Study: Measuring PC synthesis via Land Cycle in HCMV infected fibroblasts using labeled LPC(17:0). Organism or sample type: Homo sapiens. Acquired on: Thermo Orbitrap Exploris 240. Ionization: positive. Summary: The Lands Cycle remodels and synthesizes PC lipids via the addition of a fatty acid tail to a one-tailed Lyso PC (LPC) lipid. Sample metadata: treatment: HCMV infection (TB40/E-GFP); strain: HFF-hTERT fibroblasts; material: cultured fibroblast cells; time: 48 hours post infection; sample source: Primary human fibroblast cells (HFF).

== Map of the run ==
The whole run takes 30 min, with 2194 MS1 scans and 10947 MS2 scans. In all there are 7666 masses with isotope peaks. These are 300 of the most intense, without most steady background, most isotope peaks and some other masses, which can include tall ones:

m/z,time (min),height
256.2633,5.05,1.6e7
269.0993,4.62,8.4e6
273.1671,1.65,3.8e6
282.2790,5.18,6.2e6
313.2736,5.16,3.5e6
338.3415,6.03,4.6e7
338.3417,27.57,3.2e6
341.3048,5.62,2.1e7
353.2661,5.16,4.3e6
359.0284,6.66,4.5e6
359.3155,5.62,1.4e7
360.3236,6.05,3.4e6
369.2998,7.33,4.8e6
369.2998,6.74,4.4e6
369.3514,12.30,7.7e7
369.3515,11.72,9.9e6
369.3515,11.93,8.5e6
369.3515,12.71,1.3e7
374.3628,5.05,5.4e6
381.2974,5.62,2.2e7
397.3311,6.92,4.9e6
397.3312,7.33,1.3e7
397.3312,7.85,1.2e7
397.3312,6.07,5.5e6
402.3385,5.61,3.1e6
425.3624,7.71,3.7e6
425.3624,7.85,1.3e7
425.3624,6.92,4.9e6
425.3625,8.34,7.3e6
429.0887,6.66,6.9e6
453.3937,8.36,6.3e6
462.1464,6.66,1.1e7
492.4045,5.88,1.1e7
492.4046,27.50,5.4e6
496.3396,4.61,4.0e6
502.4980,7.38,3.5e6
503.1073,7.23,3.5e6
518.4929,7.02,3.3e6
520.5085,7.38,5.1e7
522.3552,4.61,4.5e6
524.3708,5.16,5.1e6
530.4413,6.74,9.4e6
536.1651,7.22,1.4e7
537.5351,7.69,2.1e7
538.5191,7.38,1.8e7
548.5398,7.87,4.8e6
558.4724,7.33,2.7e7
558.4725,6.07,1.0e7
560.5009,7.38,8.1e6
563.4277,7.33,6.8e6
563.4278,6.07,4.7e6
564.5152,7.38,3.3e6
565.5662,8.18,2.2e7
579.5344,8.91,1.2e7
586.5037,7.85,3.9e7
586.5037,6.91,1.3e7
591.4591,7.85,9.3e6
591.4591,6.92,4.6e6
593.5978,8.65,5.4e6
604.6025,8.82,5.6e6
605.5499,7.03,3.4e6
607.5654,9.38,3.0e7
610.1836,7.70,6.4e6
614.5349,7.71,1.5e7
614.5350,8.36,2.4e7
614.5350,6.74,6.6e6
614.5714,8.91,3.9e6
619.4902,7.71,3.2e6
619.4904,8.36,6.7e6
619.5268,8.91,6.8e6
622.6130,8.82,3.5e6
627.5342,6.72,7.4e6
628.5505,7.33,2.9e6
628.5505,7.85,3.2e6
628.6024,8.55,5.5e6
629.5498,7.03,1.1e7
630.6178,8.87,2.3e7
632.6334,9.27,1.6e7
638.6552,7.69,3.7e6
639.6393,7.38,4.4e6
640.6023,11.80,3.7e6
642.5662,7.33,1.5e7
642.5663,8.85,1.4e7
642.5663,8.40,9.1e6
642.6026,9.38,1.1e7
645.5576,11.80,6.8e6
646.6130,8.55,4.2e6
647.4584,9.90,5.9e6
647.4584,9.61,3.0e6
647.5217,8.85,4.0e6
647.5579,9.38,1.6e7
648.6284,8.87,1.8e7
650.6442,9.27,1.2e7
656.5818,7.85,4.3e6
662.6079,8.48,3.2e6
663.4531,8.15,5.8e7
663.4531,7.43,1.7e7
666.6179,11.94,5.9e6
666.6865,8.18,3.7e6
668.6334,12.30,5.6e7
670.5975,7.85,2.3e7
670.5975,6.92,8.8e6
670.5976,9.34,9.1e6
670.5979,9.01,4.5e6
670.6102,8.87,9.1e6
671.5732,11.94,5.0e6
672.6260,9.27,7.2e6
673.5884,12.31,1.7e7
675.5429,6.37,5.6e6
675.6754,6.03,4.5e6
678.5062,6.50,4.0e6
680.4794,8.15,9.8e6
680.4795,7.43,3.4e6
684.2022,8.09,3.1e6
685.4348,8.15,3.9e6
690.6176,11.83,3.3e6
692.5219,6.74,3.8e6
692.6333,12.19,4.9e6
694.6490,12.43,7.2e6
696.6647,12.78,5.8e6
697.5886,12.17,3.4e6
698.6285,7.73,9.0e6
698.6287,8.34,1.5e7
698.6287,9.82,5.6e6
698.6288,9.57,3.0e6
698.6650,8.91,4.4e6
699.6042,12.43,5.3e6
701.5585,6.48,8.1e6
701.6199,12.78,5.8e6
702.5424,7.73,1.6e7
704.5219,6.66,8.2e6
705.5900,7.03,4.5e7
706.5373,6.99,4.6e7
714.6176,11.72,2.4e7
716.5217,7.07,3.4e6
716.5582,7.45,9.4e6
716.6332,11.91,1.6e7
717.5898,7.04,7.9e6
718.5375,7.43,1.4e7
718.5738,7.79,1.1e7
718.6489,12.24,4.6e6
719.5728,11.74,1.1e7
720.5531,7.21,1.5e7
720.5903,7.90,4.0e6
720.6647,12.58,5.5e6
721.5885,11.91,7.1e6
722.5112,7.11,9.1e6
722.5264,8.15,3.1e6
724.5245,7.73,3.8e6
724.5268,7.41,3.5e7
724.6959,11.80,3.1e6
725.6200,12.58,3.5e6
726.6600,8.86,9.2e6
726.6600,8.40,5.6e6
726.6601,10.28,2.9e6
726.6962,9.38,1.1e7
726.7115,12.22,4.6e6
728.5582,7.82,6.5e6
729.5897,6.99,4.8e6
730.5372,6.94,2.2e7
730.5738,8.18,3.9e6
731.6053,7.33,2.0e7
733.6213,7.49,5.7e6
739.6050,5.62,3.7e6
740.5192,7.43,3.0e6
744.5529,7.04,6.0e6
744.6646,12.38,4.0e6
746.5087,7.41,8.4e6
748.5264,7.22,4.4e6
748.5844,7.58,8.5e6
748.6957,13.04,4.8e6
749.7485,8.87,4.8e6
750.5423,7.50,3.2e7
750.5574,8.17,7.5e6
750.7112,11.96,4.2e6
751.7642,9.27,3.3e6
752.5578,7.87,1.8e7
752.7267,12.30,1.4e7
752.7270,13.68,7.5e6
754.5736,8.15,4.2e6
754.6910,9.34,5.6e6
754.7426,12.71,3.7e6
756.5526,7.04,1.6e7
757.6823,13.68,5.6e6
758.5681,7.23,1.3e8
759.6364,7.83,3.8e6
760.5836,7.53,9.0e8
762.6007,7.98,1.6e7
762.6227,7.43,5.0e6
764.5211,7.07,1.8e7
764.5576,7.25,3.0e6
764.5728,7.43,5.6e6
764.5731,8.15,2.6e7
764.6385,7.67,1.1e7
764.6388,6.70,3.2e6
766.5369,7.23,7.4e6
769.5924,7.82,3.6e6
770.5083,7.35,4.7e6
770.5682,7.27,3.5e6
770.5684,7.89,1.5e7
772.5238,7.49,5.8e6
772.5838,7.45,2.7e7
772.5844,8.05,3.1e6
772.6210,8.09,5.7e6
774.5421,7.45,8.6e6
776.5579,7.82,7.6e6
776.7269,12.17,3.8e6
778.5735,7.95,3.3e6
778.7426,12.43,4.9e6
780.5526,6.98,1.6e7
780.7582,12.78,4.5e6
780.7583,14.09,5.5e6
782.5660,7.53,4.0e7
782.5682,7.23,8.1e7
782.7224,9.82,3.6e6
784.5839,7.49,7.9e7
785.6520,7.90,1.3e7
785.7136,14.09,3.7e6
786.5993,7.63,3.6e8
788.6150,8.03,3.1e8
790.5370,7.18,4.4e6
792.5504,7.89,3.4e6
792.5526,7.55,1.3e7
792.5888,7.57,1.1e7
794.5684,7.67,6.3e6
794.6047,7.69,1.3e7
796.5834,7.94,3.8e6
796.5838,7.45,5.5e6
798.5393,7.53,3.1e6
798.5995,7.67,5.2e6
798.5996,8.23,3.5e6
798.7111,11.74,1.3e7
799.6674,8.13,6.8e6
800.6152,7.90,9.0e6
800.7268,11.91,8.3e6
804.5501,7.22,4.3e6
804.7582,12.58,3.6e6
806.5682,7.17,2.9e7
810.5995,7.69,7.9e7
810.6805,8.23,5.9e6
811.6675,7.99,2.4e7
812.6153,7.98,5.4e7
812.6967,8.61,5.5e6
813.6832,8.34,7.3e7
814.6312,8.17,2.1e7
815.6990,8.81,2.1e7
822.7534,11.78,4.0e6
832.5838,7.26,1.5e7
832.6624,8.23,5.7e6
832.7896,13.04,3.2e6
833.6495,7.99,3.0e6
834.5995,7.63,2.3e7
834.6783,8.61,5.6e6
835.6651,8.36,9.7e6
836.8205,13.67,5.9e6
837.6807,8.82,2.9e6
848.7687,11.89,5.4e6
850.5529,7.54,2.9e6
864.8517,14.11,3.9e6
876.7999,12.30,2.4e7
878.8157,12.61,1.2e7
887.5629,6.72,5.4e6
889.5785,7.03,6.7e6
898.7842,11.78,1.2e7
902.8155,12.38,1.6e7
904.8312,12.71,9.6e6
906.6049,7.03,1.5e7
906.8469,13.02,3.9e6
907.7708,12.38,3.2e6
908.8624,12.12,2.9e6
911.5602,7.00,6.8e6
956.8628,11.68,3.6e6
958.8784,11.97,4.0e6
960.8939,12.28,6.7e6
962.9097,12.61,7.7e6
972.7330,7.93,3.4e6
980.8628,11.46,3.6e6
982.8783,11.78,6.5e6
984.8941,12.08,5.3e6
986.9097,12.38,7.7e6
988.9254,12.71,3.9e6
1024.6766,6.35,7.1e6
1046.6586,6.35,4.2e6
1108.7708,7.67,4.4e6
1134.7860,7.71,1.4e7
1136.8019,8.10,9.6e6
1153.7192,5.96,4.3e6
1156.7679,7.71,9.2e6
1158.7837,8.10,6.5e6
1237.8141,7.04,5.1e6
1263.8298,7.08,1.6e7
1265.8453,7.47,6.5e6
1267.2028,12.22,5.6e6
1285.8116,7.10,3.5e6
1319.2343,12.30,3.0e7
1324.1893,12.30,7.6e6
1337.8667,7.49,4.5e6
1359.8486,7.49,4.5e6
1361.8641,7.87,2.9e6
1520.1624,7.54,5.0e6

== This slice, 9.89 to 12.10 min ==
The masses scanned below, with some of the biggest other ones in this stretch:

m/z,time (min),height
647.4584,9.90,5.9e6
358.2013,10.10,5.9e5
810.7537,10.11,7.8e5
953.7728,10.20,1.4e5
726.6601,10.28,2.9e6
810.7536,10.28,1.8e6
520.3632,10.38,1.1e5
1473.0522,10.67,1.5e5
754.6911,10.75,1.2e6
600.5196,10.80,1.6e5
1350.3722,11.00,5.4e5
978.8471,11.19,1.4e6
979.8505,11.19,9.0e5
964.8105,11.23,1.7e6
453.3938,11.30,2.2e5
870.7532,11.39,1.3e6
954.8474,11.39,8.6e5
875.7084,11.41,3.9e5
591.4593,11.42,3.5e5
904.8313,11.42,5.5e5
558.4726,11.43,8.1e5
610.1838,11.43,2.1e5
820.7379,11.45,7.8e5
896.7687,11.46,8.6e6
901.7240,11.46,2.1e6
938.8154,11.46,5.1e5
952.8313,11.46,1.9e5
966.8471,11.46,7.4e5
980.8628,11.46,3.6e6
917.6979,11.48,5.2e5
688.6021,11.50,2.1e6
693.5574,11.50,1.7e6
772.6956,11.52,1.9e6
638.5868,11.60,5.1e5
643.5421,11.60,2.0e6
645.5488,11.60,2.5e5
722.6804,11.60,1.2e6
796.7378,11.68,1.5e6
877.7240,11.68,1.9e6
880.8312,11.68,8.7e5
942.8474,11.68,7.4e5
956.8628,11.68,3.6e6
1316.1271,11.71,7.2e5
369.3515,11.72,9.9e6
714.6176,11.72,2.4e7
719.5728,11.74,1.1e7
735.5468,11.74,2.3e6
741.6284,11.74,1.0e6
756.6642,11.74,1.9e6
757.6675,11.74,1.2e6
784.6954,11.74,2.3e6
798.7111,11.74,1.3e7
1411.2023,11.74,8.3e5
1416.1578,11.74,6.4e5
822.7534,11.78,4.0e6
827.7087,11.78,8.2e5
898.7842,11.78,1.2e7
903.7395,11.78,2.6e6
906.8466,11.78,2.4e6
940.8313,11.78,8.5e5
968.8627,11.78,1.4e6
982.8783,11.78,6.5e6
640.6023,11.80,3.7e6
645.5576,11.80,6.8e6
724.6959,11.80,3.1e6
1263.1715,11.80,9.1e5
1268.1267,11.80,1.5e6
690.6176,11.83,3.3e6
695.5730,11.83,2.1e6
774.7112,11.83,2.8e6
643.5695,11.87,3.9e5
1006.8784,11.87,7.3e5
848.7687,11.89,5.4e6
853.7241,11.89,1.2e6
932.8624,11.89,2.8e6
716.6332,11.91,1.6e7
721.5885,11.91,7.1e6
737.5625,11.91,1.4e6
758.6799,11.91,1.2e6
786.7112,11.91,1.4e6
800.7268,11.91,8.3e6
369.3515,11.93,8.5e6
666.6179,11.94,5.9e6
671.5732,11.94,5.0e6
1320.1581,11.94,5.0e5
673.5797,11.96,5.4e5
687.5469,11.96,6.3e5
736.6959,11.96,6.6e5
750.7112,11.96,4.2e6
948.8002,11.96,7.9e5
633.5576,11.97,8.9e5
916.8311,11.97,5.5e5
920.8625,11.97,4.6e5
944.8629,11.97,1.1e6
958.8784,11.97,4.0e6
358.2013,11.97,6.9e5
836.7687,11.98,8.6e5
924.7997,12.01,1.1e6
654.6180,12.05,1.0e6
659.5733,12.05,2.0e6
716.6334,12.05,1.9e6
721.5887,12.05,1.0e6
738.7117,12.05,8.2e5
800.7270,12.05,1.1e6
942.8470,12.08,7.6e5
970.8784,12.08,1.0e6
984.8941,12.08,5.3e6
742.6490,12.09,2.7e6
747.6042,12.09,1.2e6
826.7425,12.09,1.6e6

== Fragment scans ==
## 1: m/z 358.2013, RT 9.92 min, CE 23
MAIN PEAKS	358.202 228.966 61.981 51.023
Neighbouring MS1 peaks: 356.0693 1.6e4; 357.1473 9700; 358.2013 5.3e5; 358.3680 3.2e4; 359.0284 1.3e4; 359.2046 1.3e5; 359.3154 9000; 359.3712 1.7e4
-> Best ion formula, uncertain: C21H28NO4+.

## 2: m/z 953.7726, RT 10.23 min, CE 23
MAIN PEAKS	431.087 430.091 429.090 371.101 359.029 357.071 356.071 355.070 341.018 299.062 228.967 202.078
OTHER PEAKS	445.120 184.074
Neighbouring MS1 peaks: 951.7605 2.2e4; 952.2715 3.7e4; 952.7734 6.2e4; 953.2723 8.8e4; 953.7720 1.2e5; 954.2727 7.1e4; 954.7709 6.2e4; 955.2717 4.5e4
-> Reads as siloxane background ion. This scan alone may not settle the call. (p = 0.93) The spectrum may be mixed.

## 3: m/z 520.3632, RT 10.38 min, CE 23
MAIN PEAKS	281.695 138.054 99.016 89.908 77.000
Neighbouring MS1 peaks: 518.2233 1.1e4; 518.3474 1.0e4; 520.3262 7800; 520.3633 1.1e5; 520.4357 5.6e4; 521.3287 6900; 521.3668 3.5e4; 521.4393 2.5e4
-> Best ion formula, uncertain: C30H50NO6+. Much of the strong signal is not assigned to this ion.

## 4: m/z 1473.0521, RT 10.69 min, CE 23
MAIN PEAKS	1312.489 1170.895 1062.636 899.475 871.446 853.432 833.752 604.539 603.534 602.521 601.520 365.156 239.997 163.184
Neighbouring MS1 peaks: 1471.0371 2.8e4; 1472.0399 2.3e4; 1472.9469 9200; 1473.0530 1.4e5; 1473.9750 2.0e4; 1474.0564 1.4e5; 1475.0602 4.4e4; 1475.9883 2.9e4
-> Best ion formula, uncertain: C81H152NO17P2+. Much of the strong signal is not assigned to this ion.

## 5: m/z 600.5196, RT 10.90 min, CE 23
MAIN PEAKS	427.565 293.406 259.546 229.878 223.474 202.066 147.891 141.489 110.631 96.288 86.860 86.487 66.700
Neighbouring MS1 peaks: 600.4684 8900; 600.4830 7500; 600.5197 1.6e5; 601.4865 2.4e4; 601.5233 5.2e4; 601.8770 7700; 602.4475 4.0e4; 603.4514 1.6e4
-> Best ion formula, uncertain: C35H70NO6+. Much of the strong signal is not assigned to this ion.

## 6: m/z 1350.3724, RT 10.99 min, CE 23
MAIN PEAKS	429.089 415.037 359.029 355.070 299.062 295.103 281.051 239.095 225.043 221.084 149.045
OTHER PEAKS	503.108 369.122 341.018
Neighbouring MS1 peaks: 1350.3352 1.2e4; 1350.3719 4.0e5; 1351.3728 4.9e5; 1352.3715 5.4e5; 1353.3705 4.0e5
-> Unassigned.

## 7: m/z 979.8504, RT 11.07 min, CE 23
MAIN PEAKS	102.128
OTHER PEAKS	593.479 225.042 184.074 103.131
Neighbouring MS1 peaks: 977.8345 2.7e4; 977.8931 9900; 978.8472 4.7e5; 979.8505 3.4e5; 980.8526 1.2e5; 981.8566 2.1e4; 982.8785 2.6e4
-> Best ion formula, uncertain: C63H112NO6+. What was isolated is the M+1 isotope of that ion. (p = 0.88)

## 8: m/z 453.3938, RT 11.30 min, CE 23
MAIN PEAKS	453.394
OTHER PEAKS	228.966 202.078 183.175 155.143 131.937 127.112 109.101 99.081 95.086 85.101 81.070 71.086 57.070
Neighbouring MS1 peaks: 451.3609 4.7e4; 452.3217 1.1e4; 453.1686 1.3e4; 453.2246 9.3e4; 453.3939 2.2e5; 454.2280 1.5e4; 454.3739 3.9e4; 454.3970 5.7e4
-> The ion is C28H53O4+. Possibly formed in the source. (p = 0.94)

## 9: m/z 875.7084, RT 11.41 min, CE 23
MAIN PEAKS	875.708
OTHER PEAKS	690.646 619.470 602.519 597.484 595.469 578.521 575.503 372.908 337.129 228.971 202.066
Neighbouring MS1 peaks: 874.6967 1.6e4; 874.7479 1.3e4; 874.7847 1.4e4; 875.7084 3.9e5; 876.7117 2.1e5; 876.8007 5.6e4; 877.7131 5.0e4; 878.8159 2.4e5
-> Best ion formula, uncertain: C55H96NaO6+.

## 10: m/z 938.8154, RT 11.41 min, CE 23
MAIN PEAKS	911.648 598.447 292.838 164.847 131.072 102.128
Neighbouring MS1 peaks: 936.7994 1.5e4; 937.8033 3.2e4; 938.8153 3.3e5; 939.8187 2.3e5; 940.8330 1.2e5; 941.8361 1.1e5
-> Best ion formula, uncertain: C60H108NO6+.

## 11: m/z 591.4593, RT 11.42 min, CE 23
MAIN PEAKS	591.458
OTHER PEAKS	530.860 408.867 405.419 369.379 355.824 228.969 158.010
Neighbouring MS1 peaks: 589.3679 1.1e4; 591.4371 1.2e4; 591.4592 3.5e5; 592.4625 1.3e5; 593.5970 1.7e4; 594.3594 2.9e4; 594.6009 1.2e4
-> The ion is C34H64NaO6+. This ion alone may not settle the call.

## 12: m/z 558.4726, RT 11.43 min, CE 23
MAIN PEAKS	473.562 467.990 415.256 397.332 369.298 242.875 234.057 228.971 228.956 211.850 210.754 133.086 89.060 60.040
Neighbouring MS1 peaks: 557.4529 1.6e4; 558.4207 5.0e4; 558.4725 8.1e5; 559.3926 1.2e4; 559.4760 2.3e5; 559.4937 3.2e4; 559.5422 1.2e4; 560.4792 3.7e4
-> Best ion formula, uncertain: C32H64NO6+. Much of the strong signal is not assigned to this ion.

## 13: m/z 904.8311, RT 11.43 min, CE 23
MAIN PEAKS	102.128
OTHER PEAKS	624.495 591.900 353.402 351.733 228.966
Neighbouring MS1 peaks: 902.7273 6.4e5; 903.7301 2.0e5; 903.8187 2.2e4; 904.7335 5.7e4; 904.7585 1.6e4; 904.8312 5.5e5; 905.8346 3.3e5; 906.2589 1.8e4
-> Best ion formula, uncertain: C57H110NO6+. This scan alone may not settle the call. (p = 0.83)

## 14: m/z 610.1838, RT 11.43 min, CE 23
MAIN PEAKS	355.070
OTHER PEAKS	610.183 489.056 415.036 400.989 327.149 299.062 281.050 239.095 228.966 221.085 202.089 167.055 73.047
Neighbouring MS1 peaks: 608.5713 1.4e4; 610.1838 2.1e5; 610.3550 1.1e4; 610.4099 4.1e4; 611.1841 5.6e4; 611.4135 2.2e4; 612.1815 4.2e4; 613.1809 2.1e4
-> Reads as siloxane background ion. (p = 0.95)

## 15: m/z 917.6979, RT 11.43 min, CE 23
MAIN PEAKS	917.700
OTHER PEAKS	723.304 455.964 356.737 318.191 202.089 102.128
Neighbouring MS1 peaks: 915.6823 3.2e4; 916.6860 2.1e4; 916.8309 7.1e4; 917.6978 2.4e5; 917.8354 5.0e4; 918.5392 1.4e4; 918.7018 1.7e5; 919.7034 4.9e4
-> Best ion formula, uncertain: C57H98KO6+. This ion alone may not settle the call.

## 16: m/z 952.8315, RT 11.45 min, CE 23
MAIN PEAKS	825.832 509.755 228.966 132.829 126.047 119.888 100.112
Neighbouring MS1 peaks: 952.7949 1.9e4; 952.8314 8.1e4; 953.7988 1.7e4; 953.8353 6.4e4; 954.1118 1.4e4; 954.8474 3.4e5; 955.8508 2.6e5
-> Best ion formula, uncertain: C61H110NO6+. Much of the strong signal is not assigned to this ion.

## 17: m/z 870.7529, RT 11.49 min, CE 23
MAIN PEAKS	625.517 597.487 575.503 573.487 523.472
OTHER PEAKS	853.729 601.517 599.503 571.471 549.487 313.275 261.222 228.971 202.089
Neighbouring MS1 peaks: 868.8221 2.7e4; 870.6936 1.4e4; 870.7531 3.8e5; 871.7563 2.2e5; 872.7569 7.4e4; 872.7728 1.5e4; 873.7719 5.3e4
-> Level 3: TG 52:5 | C55H96O6 | [M+NH4]+.

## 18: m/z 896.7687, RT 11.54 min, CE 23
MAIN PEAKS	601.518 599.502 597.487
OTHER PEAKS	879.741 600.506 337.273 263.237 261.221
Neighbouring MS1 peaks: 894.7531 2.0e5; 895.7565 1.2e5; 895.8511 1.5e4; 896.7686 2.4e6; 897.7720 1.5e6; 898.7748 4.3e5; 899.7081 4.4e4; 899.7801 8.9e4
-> Appears at about the same time as scan 15, and the two masses fit one molecule, C57H98O6, as [M+K]+ there and [M+NH4]+ here. Level 3: TG 54:6 | C57H98O6 | [M+NH4]+.

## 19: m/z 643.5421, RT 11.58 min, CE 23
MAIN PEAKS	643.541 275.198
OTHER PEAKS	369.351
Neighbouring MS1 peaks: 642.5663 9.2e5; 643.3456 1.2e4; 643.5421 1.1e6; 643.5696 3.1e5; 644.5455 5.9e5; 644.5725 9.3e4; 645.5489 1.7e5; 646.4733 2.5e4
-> Probably CE 16:2, C43H72O2, as [M+Na]+. (p = 0.79)

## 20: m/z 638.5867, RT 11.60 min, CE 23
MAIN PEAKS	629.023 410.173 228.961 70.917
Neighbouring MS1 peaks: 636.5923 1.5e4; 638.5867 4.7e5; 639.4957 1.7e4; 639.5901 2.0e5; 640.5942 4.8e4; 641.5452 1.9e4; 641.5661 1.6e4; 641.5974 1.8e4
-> Elutes with scan 19, and together they fit one molecule, C43H72O2, as [M+Na]+ there and [M+NH4]+ here. That would make the ion C43H76NO2+.

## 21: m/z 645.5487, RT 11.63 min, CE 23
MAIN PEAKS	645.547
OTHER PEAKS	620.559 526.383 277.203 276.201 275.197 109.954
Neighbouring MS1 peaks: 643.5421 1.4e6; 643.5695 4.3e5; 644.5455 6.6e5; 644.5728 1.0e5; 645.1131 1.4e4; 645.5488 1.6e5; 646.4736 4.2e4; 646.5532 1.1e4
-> Best ion formula, uncertain: C43H72NaO2+. What was isolated is the M+2 isotope of that ion.

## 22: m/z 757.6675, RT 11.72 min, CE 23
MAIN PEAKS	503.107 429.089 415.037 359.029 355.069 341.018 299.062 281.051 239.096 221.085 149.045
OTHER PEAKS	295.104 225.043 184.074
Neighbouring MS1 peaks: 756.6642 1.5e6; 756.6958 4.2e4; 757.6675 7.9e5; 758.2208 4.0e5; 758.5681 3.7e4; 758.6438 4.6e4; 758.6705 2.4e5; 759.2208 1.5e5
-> Not annotated.

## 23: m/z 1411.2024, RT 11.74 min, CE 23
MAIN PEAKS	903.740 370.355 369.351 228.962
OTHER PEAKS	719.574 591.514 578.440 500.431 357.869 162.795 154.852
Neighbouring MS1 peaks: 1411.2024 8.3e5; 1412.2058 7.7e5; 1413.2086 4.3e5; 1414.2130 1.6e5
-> Best ion formula, uncertain: C98H156NO4+. This ion alone may not settle the call. Much of the strong signal is not assigned to this ion.

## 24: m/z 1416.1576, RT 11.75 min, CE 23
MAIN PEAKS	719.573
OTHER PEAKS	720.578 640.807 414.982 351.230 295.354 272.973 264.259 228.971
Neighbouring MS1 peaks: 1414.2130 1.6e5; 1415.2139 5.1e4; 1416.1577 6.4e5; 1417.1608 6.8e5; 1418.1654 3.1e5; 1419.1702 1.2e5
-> Best ion formula, uncertain: C98H152NaO4+. This ion alone may not settle the call. Much of the strong signal is not assigned to this ion.

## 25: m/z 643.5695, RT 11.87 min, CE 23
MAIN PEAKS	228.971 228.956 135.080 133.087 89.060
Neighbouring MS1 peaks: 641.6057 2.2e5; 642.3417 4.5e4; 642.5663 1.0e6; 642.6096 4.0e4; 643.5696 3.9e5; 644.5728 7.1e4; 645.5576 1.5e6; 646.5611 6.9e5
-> The ion is C38H76NO6+. What was isolated is the M+1 isotope of that ion.

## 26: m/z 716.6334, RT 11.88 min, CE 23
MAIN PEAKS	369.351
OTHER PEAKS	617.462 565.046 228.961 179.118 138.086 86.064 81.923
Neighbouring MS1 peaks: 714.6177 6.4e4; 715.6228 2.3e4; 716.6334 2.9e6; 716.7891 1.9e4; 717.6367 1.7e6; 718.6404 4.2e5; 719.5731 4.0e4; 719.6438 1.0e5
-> [M+NH4]+ of CE 22:5, C49H78O2 (rule-based lipid annotation).

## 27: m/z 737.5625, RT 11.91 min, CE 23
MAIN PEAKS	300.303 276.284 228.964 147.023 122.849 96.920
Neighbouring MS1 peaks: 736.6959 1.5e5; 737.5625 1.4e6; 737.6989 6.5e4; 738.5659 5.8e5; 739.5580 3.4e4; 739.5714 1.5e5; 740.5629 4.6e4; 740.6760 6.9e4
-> Elutes with scan 26, and the two masses fit one molecule, C49H78O2, as [M+NH4]+ there and [M+K]+ here. So this ion is probably C49H78KO2+.

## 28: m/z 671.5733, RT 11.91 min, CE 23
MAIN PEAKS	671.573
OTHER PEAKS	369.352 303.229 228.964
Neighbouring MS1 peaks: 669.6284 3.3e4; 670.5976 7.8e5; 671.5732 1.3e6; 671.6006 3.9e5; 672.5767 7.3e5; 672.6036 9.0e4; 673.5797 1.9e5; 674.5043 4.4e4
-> A weak lead: CE 18:2, C45H76O2, [M+Na]+. (p = 0.60)

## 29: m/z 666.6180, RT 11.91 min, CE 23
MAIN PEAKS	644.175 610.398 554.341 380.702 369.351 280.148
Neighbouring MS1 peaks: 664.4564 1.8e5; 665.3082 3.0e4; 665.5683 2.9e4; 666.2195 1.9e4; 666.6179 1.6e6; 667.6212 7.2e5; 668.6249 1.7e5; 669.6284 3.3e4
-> Comes out with scan 28, and together they fit one molecule, C45H76O2, as [M+Na]+ there and [M+NH4]+ here. [M+NH4]+ of CE 18:2, C45H76O2 (rule-based lipid annotation).

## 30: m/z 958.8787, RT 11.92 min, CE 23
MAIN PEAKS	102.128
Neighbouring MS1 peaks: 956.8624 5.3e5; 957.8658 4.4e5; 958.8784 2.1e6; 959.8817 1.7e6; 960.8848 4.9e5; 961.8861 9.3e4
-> Best ion formula, uncertain: C61H116NO6+. (p = 0.67)

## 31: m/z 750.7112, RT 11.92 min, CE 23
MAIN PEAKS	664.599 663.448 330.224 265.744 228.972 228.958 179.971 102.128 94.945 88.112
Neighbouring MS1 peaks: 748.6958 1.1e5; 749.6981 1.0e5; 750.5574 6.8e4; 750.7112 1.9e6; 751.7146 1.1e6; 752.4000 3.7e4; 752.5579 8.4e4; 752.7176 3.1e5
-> Best ion formula, uncertain: C51H92NO2+.

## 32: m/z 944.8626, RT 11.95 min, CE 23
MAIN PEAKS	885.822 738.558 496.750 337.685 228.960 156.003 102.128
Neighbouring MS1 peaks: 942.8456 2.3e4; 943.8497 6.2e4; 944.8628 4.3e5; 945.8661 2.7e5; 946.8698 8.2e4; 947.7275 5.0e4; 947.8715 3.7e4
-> Best ion formula, uncertain: C60H114NO6+. Much of the strong signal is not assigned to this ion.

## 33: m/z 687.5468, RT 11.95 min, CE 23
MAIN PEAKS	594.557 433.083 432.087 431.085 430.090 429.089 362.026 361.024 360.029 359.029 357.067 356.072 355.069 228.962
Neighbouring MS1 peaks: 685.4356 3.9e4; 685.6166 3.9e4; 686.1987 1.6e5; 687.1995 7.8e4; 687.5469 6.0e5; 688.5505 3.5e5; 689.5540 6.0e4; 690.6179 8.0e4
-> Comes out with scan 29, and the two masses fit one molecule, C45H76O2, as [M+NH4]+ there and [M+K]+ here. That would make the ion C45H76KO2+.

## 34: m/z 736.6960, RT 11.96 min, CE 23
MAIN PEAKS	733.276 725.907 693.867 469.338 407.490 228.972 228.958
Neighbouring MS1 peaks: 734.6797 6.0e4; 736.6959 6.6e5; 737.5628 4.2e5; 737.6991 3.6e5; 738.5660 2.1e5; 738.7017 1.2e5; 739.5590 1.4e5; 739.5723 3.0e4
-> Best ion formula, uncertain: C50H90NO2+. Much of the strong signal is not assigned to this ion.

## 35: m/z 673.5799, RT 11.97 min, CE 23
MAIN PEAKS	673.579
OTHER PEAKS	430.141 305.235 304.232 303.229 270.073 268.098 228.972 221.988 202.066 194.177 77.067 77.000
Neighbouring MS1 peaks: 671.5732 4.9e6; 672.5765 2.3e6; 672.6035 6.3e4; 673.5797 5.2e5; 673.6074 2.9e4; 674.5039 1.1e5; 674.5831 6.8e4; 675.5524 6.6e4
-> Best ion formula, uncertain: C45H76NaO2+. What was isolated is the M+2 isotope of that ion.

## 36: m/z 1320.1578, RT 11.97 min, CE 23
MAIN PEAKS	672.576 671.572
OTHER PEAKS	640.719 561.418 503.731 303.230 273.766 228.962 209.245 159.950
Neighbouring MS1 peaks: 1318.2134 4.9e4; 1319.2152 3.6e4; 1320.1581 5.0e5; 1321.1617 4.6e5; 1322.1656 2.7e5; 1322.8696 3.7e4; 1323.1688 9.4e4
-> Elutes with scan 29, and together they fit one molecule, C45H76O2, as [M+NH4]+ there and [2M+Na]+ here. That would make the ion C90H152NaO4+.

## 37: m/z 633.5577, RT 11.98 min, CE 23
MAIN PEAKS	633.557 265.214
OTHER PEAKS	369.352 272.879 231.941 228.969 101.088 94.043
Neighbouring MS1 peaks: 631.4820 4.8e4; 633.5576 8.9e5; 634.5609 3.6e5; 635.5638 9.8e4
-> Ranked ion formulas (unconfirmed): C42H74NaO2+, score 0.12.

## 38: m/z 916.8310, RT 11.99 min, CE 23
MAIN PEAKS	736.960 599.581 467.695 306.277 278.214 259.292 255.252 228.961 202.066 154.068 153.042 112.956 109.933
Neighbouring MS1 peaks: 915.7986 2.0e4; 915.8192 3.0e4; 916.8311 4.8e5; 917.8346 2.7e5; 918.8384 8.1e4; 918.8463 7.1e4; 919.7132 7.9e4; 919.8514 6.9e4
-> Best ion formula, uncertain: C58H110NO6+.

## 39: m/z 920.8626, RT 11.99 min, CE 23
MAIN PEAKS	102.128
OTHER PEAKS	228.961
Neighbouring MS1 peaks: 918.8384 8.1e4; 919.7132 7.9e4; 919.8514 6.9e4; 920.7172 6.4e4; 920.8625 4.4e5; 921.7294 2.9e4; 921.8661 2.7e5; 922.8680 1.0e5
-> Best ion formula, uncertain: C58H114NO6+. (p = 0.87)

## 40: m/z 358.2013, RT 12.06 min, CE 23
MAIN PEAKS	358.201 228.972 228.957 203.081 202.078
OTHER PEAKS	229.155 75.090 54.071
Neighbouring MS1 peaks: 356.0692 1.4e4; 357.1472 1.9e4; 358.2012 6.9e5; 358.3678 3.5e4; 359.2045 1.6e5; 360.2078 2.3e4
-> Best ion formula, uncertain: C21H28NO4+. This ion alone may not settle the call.

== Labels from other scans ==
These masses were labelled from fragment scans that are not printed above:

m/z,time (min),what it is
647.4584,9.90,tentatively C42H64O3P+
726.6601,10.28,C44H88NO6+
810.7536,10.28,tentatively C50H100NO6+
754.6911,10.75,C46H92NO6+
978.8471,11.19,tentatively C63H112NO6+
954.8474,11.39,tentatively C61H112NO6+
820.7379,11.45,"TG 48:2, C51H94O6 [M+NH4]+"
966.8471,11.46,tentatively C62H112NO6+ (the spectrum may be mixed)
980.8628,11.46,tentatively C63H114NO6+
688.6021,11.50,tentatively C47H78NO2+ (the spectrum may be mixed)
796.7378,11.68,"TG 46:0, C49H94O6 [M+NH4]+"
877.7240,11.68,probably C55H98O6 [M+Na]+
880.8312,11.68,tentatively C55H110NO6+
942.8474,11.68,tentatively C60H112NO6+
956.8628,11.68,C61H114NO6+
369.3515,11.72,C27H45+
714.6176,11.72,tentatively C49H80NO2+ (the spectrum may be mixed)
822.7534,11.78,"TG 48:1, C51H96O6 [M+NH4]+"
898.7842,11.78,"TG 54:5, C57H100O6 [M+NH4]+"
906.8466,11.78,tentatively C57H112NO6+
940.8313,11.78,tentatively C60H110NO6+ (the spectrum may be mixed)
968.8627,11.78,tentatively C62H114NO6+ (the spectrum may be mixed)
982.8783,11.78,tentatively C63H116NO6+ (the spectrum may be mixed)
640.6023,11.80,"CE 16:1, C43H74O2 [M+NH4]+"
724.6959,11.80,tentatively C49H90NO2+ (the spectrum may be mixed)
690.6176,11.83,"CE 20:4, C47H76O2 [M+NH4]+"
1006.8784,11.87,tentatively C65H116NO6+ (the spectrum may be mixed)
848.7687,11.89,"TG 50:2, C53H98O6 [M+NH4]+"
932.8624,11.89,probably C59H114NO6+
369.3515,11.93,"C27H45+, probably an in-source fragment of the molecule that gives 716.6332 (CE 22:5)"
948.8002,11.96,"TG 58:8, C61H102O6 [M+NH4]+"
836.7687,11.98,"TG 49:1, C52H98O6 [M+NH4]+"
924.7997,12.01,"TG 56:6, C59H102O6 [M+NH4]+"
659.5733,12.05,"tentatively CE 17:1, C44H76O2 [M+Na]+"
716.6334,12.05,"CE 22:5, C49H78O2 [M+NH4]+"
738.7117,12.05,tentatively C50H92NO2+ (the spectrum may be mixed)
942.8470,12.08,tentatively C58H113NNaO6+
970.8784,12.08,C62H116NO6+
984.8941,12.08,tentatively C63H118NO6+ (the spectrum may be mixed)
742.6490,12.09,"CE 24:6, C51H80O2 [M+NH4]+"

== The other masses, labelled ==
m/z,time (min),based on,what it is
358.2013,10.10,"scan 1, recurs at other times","tentatively C21H28NO4+ (perhaps background, or a peak's tail)"
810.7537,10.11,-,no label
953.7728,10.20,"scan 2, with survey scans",probably an isotope peak of 953.2725
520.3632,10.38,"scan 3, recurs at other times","tentatively C30H50NO6+ (the spectrum may be mixed) (perhaps background, or a peak's tail)"
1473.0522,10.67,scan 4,tentatively C81H152NO17P2+ (the spectrum may be mixed)
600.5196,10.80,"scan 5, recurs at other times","tentatively C35H70NO6+ (the spectrum may be mixed) (perhaps background, or a peak's tail)"
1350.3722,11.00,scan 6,no label
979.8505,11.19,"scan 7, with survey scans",probably an isotope peak of 978.8471
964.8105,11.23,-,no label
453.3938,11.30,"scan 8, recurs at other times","C28H53O4+ (perhaps background, or a peak's tail)"
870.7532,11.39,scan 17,"TG 52:5, C55H96O6 [M+NH4]+"
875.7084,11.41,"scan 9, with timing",probably [M+Na]+ of the molecule that gives 870.7532 (TG 52:5)
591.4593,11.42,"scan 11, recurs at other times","probably C34H64NaO6+ (perhaps background, or a peak's tail)"
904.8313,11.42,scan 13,tentatively C57H110NO6+
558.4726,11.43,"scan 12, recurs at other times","tentatively C32H64NO6+ (the spectrum may be mixed) (perhaps background, or a peak's tail)"
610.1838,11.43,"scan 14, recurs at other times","probably a siloxane background ion (perhaps background, or a peak's tail)"
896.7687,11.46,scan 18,"TG 54:6, C57H98O6 [M+NH4]+"
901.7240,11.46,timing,probably [M+Na]+ of the molecule that gives 896.7687 (TG 54:6)
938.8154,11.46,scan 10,tentatively C60H108NO6+
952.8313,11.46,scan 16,tentatively C61H110NO6+ (the spectrum may be mixed)
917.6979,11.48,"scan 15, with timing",probably [M+K]+ of the molecule that gives 896.7687 (TG 54:6)
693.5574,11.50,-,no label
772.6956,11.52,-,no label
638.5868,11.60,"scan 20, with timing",probably [M+NH4]+ of the molecule that gives 643.5421 (likely CE 16:2)
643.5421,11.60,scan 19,"likely CE 16:2, C43H72O2 [M+Na]+"
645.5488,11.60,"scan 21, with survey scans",probably an isotope peak of 643.5421
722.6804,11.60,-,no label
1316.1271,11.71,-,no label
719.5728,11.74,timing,probably [M+Na]+ of the molecule that gives 714.6176 (tentatively C49H76O2)
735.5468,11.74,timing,probably [M+K]+ of the molecule that gives 714.6176 (tentatively C49H76O2)
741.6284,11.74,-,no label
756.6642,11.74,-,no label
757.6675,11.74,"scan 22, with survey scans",probably an isotope peak of 756.6642
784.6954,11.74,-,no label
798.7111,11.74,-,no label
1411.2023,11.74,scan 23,tentatively C98H156NO4+ (the spectrum may be mixed)
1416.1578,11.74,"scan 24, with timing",probably [2M+Na]+ of the molecule that gives 714.6176 (tentatively C49H76O2)
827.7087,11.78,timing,probably [M+Na]+ of the molecule that gives 822.7534 (TG 48:1)
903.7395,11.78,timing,probably [M+Na]+ of the molecule that gives 898.7842 (TG 54:5)
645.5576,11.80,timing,probably [M+Na]+ of the molecule that gives 640.6023 (CE 16:1)
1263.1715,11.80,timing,probably [2M+NH4]+ of the molecule that gives 640.6023 (CE 16:1)
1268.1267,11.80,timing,probably [2M+Na]+ of the molecule that gives 640.6023 (CE 16:1)
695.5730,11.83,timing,probably [M+Na]+ of the molecule that gives 690.6176 (CE 20:4)
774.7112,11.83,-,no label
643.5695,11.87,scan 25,perhaps an isotope peak of C38H76NO6+
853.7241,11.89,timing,probably [M+Na]+ of the molecule that gives 848.7687 (TG 50:2)
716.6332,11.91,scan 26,"CE 22:5, C49H78O2 [M+NH4]+"
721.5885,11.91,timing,probably [M+Na]+ of the molecule that gives 716.6332 (CE 22:5)
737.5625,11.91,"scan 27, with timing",probably [M+K]+ of the molecule that gives 716.6332 (CE 22:5)
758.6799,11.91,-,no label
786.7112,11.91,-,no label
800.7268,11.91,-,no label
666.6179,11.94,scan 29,"CE 18:2, C45H76O2 [M+NH4]+"
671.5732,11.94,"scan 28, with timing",probably [M+Na]+ of the molecule that gives 666.6179 (CE 18:2)
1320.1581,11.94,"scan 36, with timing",probably [2M+Na]+ of the molecule that gives 666.6179 (CE 18:2)
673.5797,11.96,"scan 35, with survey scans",probably an isotope peak of 671.5732
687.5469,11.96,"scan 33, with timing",probably [M+K]+ of the molecule that gives 666.6179 (CE 18:2)
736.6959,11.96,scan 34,tentatively C50H90NO2+ (the spectrum may be mixed)
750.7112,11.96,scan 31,tentatively C51H92NO2+
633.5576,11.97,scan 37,no label
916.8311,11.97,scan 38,tentatively C58H110NO6+
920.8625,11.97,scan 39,tentatively C58H114NO6+
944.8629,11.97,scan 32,tentatively C60H114NO6+ (the spectrum may be mixed)
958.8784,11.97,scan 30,tentatively C61H116NO6+
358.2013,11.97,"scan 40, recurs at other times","tentatively C21H28NO4+ (perhaps background, or a peak's tail)"
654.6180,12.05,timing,probably [M+NH4]+ of the molecule that gives 659.5733 (tentatively CE 17:1)
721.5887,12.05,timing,probably [M+Na]+ of the molecule that gives 716.6334 (CE 22:5)
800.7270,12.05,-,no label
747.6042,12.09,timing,probably [M+Na]+ of the molecule that gives 742.6490 (CE 24:6)
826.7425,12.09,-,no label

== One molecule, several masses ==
- At 11.39 min, 2 masses probably come from one molecule, TG 52:5 (C55H96O6): 870.7532 [M+NH4]+ and 875.7084 [M+Na]+.
- At 11.46 min, 3 masses probably come from one molecule, TG 54:6 (C57H98O6): 896.7687 [M+NH4]+, 901.7240 [M+Na]+ and 917.6979 [M+K]+.
- At 11.60 min, 2 masses probably come from one molecule, likely CE 16:2 (C43H72O2): 643.5421 [M+Na]+ and 638.5868 [M+NH4]+.
- At 11.72 min, 4 masses probably come from one molecule, C49H76O2: 714.6176 [M+NH4]+, 719.5728 [M+Na]+, 735.5468 [M+K]+ and 1416.1578 [2M+Na]+.
- At 11.78 min, 2 masses probably come from one molecule, TG 54:5 (C57H100O6): 898.7842 [M+NH4]+ and 903.7395 [M+Na]+.
- At 11.78 min, 2 masses probably come from one molecule, TG 48:1 (C51H96O6): 822.7534 [M+NH4]+ and 827.7087 [M+Na]+.
- At 11.80 min, 4 masses probably come from one molecule, CE 16:1 (C43H74O2): 640.6023 [M+NH4]+, 645.5576 [M+Na]+, 1268.1267 [2M+Na]+ and 1263.1715 [2M+NH4]+.
- At 11.83 min, 2 masses probably come from one molecule, CE 20:4 (C47H76O2): 690.6176 [M+NH4]+ and 695.5730 [M+Na]+.
- At 11.89 min, 2 masses probably come from one molecule, TG 50:2 (C53H98O6): 848.7687 [M+NH4]+ and 853.7241 [M+Na]+.
- At 11.91 min, 4 masses probably come from one molecule, CE 22:5 (C49H78O2): 716.6332 [M+NH4]+, 721.5885 [M+Na]+, 737.5625 [M+K]+ and 369.3515 fragment.
- At 11.94 min, 4 masses probably come from one molecule, CE 18:2 (C45H76O2): 666.6179 [M+NH4]+, 671.5732 [M+Na]+, 687.5469 [M+K]+ and 1320.1581 [2M+Na]+.
- At 12.05 min, 2 masses probably come from one molecule, CE 22:5 (C49H78O2): 716.6334 [M+NH4]+ and 721.5887 [M+Na]+.
- At 12.05 min, 2 masses probably come from one molecule, tentatively CE 17:1 (C44H76O2): 659.5733 [M+Na]+ and 654.6180 [M+NH4]+.
- At 12.09 min, 2 masses probably come from one molecule, CE 24:6 (C51H80O2): 742.6490 [M+NH4]+ and 747.6042 [M+Na]+.